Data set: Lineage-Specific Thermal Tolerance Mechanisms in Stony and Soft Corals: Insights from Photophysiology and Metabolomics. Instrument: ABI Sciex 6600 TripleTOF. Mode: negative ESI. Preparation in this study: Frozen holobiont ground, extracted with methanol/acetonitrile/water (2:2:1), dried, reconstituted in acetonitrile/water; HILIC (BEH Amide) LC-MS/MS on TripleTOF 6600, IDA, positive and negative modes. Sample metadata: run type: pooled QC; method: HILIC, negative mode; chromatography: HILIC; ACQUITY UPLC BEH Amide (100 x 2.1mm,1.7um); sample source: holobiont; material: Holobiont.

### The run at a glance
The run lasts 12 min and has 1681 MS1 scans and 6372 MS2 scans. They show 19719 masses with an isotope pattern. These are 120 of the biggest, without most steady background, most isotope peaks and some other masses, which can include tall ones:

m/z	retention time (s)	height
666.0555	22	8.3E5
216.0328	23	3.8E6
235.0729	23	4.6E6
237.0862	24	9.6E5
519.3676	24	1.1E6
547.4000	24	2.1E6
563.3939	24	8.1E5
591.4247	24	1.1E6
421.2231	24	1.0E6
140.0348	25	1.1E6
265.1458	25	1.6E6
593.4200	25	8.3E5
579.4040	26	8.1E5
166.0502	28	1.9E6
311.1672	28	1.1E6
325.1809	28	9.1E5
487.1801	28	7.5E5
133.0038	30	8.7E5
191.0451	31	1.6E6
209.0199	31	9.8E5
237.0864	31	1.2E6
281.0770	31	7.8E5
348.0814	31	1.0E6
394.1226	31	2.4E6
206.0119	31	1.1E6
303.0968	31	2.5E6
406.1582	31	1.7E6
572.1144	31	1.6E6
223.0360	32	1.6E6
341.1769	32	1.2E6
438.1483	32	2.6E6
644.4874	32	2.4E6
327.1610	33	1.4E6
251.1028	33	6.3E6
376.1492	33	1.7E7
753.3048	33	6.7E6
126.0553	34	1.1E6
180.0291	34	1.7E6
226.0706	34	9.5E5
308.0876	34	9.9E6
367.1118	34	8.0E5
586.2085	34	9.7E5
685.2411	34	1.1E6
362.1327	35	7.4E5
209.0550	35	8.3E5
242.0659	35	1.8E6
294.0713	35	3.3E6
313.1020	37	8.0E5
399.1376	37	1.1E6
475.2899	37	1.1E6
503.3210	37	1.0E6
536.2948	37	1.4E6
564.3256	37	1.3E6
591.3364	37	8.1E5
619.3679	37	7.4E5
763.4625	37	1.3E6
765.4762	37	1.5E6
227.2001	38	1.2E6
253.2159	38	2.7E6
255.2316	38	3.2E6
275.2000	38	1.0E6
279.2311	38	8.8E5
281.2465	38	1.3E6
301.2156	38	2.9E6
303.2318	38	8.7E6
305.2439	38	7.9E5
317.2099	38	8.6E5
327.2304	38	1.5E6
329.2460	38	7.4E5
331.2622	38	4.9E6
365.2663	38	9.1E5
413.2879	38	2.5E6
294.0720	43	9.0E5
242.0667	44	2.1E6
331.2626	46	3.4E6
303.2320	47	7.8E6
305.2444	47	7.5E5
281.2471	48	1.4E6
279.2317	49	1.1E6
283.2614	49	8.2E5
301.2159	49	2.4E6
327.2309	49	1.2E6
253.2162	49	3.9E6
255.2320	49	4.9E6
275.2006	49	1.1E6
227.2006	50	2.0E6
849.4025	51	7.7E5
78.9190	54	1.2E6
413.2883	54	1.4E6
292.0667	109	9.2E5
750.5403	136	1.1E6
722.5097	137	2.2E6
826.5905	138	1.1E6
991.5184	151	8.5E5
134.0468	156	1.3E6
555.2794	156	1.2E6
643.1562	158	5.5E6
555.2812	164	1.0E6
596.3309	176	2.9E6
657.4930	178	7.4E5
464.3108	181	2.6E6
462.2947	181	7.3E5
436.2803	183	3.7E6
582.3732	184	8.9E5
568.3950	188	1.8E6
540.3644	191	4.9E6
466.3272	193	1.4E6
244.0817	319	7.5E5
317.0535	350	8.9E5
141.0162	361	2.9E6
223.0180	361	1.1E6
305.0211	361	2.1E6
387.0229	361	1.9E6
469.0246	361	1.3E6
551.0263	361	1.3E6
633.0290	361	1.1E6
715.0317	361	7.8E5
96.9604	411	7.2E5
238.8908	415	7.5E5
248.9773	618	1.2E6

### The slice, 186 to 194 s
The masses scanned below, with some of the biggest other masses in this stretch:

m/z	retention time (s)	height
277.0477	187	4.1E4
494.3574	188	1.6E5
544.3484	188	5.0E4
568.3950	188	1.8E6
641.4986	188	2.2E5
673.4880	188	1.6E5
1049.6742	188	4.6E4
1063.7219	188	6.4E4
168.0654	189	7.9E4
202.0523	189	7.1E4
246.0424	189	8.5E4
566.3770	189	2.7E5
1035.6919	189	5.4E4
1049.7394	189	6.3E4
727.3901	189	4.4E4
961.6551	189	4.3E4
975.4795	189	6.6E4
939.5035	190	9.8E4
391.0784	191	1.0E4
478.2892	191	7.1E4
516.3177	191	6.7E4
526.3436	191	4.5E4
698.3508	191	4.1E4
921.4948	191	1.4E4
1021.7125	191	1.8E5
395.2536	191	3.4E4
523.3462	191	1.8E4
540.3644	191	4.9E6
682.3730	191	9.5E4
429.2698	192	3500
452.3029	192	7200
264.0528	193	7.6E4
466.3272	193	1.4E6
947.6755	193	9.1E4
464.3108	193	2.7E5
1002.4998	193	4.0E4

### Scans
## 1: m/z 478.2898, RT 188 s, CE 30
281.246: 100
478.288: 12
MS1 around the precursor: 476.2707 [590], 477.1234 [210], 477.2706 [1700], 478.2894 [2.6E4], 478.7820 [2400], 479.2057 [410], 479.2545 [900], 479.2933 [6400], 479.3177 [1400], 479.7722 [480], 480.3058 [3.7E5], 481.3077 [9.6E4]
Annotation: C23H45NO7P-; most likely C23H46NO7P as [M-H]-. No structure assigned. Estimated probability 0.82.
Peak assignments:
  281.246 C18H33O2-
  478.288 C23H45NO7P- precursor

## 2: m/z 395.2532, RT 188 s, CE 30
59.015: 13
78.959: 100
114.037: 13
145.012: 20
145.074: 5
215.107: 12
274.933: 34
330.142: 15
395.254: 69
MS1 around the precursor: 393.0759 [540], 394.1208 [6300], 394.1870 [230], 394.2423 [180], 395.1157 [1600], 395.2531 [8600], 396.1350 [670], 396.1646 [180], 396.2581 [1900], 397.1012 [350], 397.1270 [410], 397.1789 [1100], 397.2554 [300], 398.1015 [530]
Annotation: Ion formula probably C19H40O6P-. This scan alone may not settle the call. Estimated probability 0.71.
Peak assignments:
  59.015 C2H3O2-
  78.959 O3P-
  395.254 C19H40O6P- precursor

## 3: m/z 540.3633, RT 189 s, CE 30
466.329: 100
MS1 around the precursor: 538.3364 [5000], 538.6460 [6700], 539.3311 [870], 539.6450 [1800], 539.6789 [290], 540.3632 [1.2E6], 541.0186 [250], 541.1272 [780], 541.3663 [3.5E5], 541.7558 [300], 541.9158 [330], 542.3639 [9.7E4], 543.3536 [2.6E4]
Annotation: Ion formula probably C26H55NO8P-. Estimated probability 0.79.
Peak assignments:
  466.329 C23H49NO6P-

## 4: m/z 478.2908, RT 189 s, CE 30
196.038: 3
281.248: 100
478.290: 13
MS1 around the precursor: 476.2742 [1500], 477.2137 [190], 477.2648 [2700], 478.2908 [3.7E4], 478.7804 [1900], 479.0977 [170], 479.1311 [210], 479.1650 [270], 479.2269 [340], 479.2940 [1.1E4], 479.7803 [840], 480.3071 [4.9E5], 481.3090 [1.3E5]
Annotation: C23H45NO7P-; most likely C23H46NO7P as [M-H]-. No structure assigned. Estimated probability 0.85. Likely class: Glycerophospholipids.
Peak assignments:
  281.248 C18H33O2-
  478.290 C23H45NO7P- precursor

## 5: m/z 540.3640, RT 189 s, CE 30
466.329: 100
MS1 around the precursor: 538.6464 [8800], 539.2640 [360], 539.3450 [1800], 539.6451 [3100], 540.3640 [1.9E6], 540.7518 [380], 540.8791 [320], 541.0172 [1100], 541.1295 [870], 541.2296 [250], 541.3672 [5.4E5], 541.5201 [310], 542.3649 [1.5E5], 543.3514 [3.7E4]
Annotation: A weak lead: LPC O-16:0, C24H52NO6P, [M+CH3COO]-. Estimated probability 0.57.
Peak assignments:
  466.329 C23H49NO6P-

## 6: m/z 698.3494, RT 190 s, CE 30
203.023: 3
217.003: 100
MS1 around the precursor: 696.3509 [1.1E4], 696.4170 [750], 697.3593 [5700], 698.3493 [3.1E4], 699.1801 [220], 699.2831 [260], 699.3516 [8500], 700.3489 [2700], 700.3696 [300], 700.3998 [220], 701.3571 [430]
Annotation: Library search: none. Candidate ion formulas, none certain: C45H48NO6-, score 0.26; C38H52NO11-, score 0.16.

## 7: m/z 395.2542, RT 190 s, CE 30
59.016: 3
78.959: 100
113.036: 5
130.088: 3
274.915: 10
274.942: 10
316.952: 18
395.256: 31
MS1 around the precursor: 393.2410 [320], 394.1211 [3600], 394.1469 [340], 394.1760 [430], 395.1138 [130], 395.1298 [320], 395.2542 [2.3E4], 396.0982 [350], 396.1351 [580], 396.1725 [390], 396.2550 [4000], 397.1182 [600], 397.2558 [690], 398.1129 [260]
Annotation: Ion formula probably C19H40O6P-. This scan alone may not settle the call. Estimated probability 0.71.
Peak assignments:
  78.959 O3P-
  113.036 C2H10O3P-
  395.256 C19H40O6P- precursor

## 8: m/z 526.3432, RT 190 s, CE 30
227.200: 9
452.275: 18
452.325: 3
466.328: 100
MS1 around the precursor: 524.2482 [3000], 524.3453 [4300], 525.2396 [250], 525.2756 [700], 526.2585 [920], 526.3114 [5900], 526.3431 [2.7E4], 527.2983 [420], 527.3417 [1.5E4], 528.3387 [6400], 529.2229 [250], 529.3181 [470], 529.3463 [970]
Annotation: C25H53NO8P-; most likely C23H50NO6P as [M+CH3COO]-. No structure assigned. Another ion of the same compound would help confirm this. Estimated probability 0.81.
Peak assignments:
  227.200 C14H27O2-
  452.275 C21H43NO7P-
  466.328 C23H49NO6P-

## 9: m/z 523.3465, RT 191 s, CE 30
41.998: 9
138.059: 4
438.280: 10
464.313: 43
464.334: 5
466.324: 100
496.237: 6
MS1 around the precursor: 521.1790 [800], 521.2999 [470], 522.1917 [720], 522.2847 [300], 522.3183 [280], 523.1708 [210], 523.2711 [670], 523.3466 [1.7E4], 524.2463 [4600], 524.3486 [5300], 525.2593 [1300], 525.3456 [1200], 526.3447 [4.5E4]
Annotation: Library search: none. Candidate ion formulas, none certain: C27H47N4O6-, score 0.12; C25H52N2O7P-, score 0.09.

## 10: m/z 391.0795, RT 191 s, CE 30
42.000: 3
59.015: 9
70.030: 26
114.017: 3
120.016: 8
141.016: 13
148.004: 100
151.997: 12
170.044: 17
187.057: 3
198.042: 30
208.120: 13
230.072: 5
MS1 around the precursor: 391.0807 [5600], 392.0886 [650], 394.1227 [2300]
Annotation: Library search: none. Candidate ion formulas, none certain: C14H19N2O9S-, score 0.17. Small ions: 70.030 C3H4NO-, 59.015 C2H3O2-.

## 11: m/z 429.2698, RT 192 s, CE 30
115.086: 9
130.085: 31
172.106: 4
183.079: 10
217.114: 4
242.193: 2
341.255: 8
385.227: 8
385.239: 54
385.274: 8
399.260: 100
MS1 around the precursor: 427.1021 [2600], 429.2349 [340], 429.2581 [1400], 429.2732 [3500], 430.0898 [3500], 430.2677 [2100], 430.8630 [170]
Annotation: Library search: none. No formula scored well. Mass differences fit CH2O to 399.260. Small ions: 115.086 C5H11N2O-.

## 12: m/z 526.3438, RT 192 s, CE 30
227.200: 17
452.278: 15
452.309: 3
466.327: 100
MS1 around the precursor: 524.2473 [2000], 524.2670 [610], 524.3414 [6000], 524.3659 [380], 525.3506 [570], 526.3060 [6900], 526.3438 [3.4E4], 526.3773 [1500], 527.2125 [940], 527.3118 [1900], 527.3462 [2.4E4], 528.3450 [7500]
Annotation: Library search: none. No formula scored well. Mass differences fit C2H4O2 to 466.327.

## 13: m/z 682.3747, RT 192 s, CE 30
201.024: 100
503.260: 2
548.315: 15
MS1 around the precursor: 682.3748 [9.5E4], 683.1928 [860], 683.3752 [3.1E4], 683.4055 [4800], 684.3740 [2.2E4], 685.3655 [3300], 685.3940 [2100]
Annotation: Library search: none. Candidate ion formulas, none certain: C35H56NO12-, score 0.14.

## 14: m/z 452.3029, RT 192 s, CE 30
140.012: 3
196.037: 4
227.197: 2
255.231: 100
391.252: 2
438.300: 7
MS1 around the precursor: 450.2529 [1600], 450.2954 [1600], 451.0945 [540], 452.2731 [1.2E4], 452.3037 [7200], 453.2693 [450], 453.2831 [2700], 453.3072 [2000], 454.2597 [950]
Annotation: Ion formula probably C22H45NO6P-. What was isolated is the M+2 isotope of that ion. Estimated probability 0.54. The spectrum may be mixed.

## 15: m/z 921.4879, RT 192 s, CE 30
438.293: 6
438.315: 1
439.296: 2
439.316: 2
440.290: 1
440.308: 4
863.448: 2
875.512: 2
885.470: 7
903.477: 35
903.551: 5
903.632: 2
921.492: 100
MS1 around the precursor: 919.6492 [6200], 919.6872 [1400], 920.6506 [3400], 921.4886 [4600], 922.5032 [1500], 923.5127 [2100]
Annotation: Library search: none. No formula scored well. Mass differences fit H2O to 903.477, 2 H2O to 885.470.

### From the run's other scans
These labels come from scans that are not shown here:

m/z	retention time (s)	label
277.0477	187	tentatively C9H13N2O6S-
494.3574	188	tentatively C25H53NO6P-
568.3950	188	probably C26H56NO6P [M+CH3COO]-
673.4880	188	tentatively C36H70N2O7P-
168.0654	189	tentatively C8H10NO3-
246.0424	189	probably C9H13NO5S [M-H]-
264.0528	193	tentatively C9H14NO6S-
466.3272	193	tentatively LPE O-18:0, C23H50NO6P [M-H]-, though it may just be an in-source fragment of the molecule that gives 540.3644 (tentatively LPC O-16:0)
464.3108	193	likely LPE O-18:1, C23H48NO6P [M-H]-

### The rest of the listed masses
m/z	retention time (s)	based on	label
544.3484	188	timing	probably [M+Cl]- of the molecule that gives 568.3950 (C26H56NO6P)
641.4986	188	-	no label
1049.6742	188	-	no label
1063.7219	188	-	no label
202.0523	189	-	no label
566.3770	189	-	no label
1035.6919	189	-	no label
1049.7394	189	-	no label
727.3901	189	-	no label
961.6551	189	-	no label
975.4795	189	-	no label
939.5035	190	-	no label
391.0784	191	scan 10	no label
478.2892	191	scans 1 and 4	probably C23H46NO7P [M-H]-
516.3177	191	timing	probably [M+Cl]- of the molecule that gives 540.3644 (tentatively LPC O-16:0)
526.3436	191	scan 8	probably C23H50NO6P [M+CH3COO]-
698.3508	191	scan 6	no label
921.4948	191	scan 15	no label
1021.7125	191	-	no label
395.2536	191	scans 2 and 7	tentatively C19H40O6P-
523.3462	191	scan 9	no label
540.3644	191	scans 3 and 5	tentatively LPC O-16:0, C24H52NO6P [M+CH3COO]-
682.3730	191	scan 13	no label
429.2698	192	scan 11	no label
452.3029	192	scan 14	perhaps an isotope peak of C22H45NO6P-
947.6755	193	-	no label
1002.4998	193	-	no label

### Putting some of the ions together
- At 188 s, 2 masses probably come from one molecule, C26H56NO6P: 568.3950 [M+CH3COO]- and 544.3484 [M+Cl]-.
- At 191 s, 2 masses probably come from one molecule, tentatively LPC O-16:0 (C24H52NO6P): 540.3644 [M+CH3COO]- and 516.3177 [M+Cl]-.